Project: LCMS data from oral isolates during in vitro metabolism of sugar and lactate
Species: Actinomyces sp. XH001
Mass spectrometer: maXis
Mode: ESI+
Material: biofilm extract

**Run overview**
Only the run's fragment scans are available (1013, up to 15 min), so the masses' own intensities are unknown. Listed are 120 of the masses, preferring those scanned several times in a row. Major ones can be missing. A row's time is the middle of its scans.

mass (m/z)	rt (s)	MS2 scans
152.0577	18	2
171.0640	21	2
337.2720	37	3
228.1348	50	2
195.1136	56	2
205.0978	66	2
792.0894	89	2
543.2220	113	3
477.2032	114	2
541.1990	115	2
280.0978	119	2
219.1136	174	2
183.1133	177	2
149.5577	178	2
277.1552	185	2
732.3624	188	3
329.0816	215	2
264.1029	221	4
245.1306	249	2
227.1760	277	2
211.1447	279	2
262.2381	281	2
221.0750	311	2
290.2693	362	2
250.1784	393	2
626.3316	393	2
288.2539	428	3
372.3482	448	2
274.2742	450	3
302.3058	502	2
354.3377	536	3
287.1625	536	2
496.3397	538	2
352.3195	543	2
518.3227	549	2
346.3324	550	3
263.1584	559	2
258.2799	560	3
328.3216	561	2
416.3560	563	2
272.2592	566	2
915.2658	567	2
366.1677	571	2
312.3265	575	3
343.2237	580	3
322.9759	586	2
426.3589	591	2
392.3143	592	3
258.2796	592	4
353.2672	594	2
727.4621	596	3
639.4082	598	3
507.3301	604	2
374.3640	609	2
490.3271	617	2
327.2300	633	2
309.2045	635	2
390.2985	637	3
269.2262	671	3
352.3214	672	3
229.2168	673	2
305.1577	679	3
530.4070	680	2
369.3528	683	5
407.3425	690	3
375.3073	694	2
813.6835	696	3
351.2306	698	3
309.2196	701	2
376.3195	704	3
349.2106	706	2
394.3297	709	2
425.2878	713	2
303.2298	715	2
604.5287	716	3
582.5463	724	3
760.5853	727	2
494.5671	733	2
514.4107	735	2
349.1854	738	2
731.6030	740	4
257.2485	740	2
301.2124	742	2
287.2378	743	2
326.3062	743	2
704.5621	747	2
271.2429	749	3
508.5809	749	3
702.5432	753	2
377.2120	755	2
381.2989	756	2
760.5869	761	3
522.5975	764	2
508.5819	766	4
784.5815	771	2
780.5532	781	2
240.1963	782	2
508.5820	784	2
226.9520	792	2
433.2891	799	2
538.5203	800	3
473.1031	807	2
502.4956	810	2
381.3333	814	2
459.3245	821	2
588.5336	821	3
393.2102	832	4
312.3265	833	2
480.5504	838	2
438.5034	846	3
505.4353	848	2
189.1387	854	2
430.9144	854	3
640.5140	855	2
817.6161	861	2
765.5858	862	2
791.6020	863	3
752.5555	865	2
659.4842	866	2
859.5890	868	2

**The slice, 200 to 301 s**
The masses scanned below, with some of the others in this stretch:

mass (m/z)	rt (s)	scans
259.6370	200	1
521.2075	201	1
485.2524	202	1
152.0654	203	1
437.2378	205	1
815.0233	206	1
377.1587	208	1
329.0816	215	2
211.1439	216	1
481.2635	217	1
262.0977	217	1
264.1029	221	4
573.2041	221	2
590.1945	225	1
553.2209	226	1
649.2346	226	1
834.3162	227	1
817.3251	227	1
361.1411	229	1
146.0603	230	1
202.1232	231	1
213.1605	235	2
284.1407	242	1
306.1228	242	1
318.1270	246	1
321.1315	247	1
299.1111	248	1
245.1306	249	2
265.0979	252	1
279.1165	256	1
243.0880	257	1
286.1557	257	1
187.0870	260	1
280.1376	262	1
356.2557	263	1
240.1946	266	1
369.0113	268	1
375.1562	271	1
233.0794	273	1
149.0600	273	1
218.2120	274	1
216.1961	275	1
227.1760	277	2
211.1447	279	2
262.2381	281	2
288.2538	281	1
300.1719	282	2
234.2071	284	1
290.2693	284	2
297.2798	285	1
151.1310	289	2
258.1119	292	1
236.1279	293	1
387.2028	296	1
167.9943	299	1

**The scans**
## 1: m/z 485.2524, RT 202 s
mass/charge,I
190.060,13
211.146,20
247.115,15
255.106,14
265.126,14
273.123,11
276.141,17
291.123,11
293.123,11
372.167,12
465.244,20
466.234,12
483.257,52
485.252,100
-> Mass differences fit HF to 465.244.

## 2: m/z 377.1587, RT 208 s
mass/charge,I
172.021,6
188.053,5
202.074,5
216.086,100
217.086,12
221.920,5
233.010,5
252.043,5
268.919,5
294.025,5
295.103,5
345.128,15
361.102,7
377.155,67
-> [M+H]+ of C16H20N6O5; best candidate, uncertain: COC(=O)NC(CCc1c(C)nc2n(C)c3nc[nH]c3c(=O)n12)C(=O)OC. This scan alone may not settle the call.
Peak assignments:
  377.155 = C16H21N6O5+ precursor
  345.128 = C15H17N6O4+ (loss of CH4O)
  295.103 = C12H15N4O5+ (loss of C4H6N2)
Ranked candidates for C16H20N6O5 [M+H]+:
  COC(=O)NC(CCc1c(C)nc2n(C)c3nc[nH]c3c(=O)n12)C(=O)OC (62%)
  something else (38%)

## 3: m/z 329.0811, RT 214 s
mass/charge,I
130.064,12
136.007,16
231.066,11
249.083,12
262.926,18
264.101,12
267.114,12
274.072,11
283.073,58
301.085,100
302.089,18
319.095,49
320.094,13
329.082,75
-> Mass differences fit CO to 301.085, CH2O2 to 283.073.

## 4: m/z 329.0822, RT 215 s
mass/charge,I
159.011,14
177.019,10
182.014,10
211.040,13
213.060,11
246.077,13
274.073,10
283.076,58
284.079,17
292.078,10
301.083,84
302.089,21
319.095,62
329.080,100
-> Ion formula probably C21H13O4+. Another ion of the same compound would help confirm this.

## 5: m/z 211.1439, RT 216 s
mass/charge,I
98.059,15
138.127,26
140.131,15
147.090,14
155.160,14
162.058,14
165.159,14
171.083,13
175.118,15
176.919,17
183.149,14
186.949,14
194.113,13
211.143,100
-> Ion formula probably C11H19N2O2+.

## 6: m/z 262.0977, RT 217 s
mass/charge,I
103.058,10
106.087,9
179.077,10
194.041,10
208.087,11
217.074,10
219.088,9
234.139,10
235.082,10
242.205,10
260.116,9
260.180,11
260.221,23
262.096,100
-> Mass differences fit CH3NO to 217.074. Fragments with one fitting formula: 106.087 C4H12NO2+.

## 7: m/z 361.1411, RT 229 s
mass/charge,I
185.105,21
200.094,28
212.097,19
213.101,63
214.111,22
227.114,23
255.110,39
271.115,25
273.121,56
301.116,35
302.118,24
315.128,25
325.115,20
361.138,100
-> Ion formula probably C18H21N2O6+. This scan alone may not settle the call.
Peak assignments:
  361.138 = C18H21N2O6+ precursor
  325.115 = C18H17N2O4+ (loss of 2 H2O)
  301.116 = C16H17N2O4+ (loss of C2H4O2)
  273.121 = C15H17N2O3+ (loss of C3H4O3)
  213.101 = C13H13N2O+

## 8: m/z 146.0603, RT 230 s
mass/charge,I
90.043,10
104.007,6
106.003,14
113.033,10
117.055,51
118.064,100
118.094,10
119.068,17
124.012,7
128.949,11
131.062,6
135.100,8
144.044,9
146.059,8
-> The ion is C9H8NO+. This scan alone may not settle the call.
Peak assignments:
  146.059 = C9H8NO+ precursor
  118.064 = C8H8N+ (loss of CO)

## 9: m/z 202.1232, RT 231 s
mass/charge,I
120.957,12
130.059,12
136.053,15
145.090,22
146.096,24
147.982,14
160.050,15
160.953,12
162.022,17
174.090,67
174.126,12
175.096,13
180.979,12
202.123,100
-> Ion formula probably C13H16NO+.

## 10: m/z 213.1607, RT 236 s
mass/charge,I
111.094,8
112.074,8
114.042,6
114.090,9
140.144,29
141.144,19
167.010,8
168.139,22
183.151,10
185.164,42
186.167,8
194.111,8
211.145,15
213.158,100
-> Ion formula probably C11H21N2O2+.

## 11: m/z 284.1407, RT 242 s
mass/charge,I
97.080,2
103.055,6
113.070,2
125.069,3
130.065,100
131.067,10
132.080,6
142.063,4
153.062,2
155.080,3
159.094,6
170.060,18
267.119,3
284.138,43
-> Level 3: C16H17N3O2 | [M+H]+ | cyclo(L-Trp-L-Pro) or isomer | O=C1NC(Cc2c[nH]c3ccccc23)C(=O)N2CCCC12.
Peak assignments:
  284.138 = C16H18N3O2+ precursor
  170.060 = C11H8NO+
  155.080 = C7H11N2O2+
  132.080 = C9H10N+
  130.065 = C9H8N+
  125.069 = C6H9N2O+
  103.055 = C8H7+

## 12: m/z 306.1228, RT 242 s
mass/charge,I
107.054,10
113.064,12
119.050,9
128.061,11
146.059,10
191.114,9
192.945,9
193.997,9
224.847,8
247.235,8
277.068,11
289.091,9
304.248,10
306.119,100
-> Appears at about the same time as scan 11, and together they fit one molecule, C16H17N3O2, as [M+H]+ there and [M+Na]+ here. So this ion is probably C16H17N3NaO2+.

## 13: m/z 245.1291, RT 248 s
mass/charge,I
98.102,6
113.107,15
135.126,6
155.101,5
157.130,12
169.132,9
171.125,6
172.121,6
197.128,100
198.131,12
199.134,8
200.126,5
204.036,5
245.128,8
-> Ion formula probably C14H17N2O2+. This scan alone may not settle the call.

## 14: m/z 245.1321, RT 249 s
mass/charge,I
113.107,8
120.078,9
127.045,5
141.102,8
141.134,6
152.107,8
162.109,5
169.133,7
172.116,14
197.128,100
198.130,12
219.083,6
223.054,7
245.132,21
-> Mass differences fit CH4S to 197.128. Fragments with one fitting formula: 113.107 C6H13N2+. Ranked ion formulas (unconfirmed): C11H21N2O2S+, score 0.18.

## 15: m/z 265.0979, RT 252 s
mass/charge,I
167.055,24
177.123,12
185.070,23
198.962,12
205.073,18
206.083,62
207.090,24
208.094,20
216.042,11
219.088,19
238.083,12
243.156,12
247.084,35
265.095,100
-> Ion C16H13N2O2+, likely [M+H]+ of C16H12N2O2; structure open.

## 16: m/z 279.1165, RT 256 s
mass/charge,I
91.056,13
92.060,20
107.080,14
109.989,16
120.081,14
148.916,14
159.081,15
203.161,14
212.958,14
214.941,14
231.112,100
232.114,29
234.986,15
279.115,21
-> Mass differences fit CH4S to 231.112. Ranked ion formulas (unconfirmed): C14H19N2O2S+, score 0.16.

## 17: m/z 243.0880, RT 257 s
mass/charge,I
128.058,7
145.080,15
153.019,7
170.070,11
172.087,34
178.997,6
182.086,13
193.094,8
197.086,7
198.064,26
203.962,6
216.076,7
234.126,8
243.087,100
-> [M+H]+ of C12H10N4O2; best candidate, uncertain: lumichrome, Cc1cc2nc3[nH]c(=O)[nH]c(=O)c3nc2cc1C.

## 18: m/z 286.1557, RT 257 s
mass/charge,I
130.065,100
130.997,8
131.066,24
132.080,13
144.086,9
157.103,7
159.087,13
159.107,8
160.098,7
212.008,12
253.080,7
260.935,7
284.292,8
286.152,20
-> Ion C16H20N3O2+, likely [M+H]+ of C16H19N3O2; structure open. This scan alone may not settle the call.
Peak assignments:
  286.152 = C16H20N3O2+ precursor
  132.080 = C9H10N+
  130.065 = C9H8N+

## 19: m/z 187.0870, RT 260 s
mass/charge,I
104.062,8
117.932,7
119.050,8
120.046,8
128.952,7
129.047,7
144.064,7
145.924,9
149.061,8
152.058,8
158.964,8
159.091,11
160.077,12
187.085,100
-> Ion formula probably C11H11N2O+.

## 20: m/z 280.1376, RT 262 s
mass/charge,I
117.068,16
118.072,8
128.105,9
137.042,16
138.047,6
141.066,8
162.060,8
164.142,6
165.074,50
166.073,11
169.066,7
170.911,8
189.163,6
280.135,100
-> [M+H]+ of C15H21NO2S, probably 2-Methyl-4'-(methylthio)-2-morpholinopropiophenone, CSc1ccc(C(=O)C(C)(C)N2CCOCC2)cc1.
Peak assignments:
  280.135 = C15H22NO2S+ precursor
  189.163 = C14H21+ (loss of CHNO2S)
  165.074 = C10H13S+
  164.142 = C11H18N+
  137.042 = C8H9S+
  128.105 = C7H14NO+ (piece *C(C)(C)N1CCOCC1)
Ranked candidates for C15H21NO2S [M+H]+:
  2-Methyl-4'-(methylthio)-2-morpholinopropiophenone, CSc1ccc(C(=O)C(C)(C)N2CCOCC2)cc1 (83%)
  something else (17%)

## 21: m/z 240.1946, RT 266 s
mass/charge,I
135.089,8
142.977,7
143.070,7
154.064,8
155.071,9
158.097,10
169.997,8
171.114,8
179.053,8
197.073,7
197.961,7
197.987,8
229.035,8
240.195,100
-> Ion formula probably C12H27NNaO2+. Another ion of the same compound would help confirm this.

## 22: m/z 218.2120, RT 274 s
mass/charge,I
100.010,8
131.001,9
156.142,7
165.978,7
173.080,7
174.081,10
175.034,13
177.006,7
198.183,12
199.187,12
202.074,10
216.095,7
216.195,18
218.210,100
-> Ion formula probably C12H28NO2+.

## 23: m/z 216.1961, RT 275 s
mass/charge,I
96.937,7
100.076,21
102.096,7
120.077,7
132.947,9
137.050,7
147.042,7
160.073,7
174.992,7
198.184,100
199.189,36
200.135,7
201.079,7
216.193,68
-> Ion formula probably C12H26NO2+.
Peak assignments:
  216.193 = C12H26NO2+ precursor
  198.184 = C12H24NO+ (loss of H2O)
  100.076 = C5H10NO+

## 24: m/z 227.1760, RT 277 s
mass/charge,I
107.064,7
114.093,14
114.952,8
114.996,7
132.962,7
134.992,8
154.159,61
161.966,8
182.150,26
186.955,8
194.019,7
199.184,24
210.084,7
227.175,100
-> The ion is C12H23N2O2+. This scan alone may not settle the call.

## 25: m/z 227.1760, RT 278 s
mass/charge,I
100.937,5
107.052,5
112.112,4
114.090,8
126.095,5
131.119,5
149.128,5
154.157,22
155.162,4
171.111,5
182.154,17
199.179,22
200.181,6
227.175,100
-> Ion formula probably C12H23N2O2+.

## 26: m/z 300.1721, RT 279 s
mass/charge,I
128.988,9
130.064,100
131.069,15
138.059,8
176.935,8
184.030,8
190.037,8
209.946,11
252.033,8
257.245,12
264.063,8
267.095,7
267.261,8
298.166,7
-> Ion formula probably C17H22N3O2+.
Peak assignments:
  130.064 = C9H8N+

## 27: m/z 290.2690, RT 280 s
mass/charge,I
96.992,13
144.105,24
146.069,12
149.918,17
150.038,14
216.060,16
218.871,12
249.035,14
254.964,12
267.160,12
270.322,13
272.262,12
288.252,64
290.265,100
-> Ion formula probably C16H36NO3+. This scan alone may not settle the call. Some main peaks are unassigned, so the spectrum may be mixed.

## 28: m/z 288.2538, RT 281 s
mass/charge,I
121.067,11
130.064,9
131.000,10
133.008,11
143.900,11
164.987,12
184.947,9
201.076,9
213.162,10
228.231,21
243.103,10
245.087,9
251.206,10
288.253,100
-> Ion formula probably C16H34NO3+.

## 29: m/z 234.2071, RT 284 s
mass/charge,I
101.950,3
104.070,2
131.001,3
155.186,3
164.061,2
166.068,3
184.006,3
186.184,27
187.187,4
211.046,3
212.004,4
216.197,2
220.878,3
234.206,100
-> Ion formula probably C12H28NO3+.
Peak assignments:
  234.206 = C12H28NO3+ precursor
  216.197 = C12H26NO2+ (loss of H2O)
  186.184 = C11H24NO+ (loss of CH4O2)
  104.070 = C4H10NO2+

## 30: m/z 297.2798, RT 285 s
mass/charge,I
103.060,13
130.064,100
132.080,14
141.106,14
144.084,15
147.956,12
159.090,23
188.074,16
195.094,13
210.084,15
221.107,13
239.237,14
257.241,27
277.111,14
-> Unknown.

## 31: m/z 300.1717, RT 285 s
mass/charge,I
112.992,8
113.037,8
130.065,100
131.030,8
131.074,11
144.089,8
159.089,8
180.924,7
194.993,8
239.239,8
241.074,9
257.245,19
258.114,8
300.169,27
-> Ion C17H22N3O2+, likely [M+H]+ of C17H21N3O2; structure open.
Peak assignments:
  300.169 = C17H22N3O2+ precursor
  130.065 = C9H8N+
  113.037 = C9H5+

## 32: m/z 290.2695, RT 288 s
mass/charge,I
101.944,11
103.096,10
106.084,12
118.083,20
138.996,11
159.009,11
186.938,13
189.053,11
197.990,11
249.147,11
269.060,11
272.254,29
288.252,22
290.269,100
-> Ion formula probably C16H36NO3+. This scan alone may not settle the call. Some main peaks are unassigned, so the spectrum may be mixed.

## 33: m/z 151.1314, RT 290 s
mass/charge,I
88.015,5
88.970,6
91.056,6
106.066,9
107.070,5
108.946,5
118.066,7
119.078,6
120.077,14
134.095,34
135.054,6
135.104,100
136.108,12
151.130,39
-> Ion formula probably C10H16N+. What was isolated is the M+1 isotope of that ion.

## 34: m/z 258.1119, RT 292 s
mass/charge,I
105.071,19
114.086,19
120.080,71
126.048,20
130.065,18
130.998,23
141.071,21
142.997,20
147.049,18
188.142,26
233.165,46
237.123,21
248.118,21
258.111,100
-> Ion formula probably C15H16NO3+. This scan alone may not settle the call. Some main peaks are unassigned, so the spectrum may be mixed.

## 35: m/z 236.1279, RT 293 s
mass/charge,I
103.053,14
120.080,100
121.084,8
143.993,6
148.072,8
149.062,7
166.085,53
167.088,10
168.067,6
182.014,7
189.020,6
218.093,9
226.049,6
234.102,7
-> Tentatively Phe-C4:0, CCCC(=O)NC(Cc1ccccc1)C(=O)O or a related isomer (C13H17NO3, [M+H]+). Likely class: Carboxylic acids and derivatives.
Peak assignments:
  168.067 = C8H10NO3+ (loss of C5H8)
  166.085 = C9H12NO2+ (loss of C4H6O)
  120.080 = C8H10N+
  103.053 = C8H7+
Ranked candidates for C13H17NO3 [M+H]+:
  Phe-C4:0, CCCC(=O)NC(Cc1ccccc1)C(=O)O (43%)
  2-(2-methylpropanoylamino)-3-phenylpropanoic acid, CC(C)C(=O)NC(Cc1ccccc1)C(=O)O (9%)
  something else (48%)

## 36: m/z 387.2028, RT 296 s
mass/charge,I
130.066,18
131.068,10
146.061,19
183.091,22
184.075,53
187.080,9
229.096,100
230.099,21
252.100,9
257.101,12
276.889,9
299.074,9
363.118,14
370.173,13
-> Mass differences fit NH3 to 370.173. Ranked ion formulas (unconfirmed): C20H27N4O4+, score 0.41.

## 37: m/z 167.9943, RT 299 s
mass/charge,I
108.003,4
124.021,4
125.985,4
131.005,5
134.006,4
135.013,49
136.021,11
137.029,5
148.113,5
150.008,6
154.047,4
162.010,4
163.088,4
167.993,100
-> [M+H]+ of C7H5NS2; best candidate, uncertain: 2-Mercaptobenzothiazole, Sc1nc2ccccc2s1. Likely class: Benzothiazoles.
Peak assignments:
  167.993 = C7H6NS2+ precursor
  136.021 = C7H6NS+ (loss of S)
  134.006 = C7H4NS+ (loss of H2S)
  124.021 = C6H6NS+ (loss of CS)
Ranked candidates for C7H5NS2 [M+H]+:
  2-Mercaptobenzothiazole, Sc1nc2ccccc2s1 (61%)
  something else (39%)

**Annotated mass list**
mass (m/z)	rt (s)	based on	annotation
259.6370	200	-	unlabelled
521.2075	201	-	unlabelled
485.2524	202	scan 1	unlabelled
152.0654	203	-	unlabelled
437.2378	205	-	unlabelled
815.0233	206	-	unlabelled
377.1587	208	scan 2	tentatively COC(=O)NC(CCc1c(C)nc2n(C)c3nc[nH]c3c(=O)n12)C(=O)OC, C16H20N6O5 [M+H]+
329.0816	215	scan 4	tentatively C21H13O4+
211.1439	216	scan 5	tentatively C11H19N2O2+
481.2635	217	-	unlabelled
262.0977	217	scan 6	unlabelled
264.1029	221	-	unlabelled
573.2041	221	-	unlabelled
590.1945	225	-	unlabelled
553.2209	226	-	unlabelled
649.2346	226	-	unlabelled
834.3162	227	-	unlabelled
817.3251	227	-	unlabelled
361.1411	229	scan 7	tentatively C18H21N2O6+
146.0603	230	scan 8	probably C9H8NO+
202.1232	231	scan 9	tentatively C13H16NO+
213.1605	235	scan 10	tentatively C11H21N2O2+
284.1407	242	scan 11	tentatively cyclo(L-Trp-L-Pro) or an isomer, C16H17N3O2 [M+H]+
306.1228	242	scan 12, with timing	probably [M+Na]+ of the molecule that gives 284.1407 (tentatively cyclo(L-Trp-L-Pro) or an isomer)
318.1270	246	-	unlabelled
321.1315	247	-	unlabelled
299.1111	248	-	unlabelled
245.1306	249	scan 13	tentatively C14H17N2O2+
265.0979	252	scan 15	probably C16H12N2O2 [M+H]+
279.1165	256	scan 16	unlabelled
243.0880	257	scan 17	tentatively lumichrome, C12H10N4O2 [M+H]+
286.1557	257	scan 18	probably C16H19N3O2 [M+H]+
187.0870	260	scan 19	tentatively C11H11N2O+
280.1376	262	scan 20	likely 2-Methyl-4'-(methylthio)-2-morpholinopropiophenone, C15H21NO2S [M+H]+, usually a lab contaminant
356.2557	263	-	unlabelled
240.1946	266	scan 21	tentatively C12H27NNaO2+
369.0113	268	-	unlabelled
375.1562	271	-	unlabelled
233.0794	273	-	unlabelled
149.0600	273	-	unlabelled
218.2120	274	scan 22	tentatively C12H28NO2+
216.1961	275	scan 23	tentatively C12H26NO2+
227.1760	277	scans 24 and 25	probably C12H23N2O2+
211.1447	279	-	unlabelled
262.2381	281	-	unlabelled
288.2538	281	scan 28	tentatively C16H34NO3+
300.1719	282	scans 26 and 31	probably C17H21N3O2 [M+H]+
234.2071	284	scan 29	tentatively C12H28NO3+
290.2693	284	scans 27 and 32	tentatively C16H36NO3+ (the spectrum may be mixed)
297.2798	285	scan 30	unlabelled
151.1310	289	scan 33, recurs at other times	perhaps an isotope peak of C10H16N+ (perhaps background, or a peak's tail)
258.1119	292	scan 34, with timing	tentatively C15H16NO3+ (the spectrum may be mixed), though it may just be [M+Na]+ of the molecule that gives 236.1279 (tentatively Phe-C4:0 or an isomer)
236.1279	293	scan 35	tentatively Phe-C4:0 or an isomer, C13H17NO3 [M+H]+
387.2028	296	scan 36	unlabelled
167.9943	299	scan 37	tentatively 2-Mercaptobenzothiazole, C7H5NS2 [M+H]+, usually a lab contaminant

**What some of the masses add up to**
- At 242 s, 2 masses probably come from one molecule, tentatively cyclo(L-Trp-L-Pro) or an isomer (C16H17N3O2): 284.1407 [M+H]+ and 306.1228 [M+Na]+.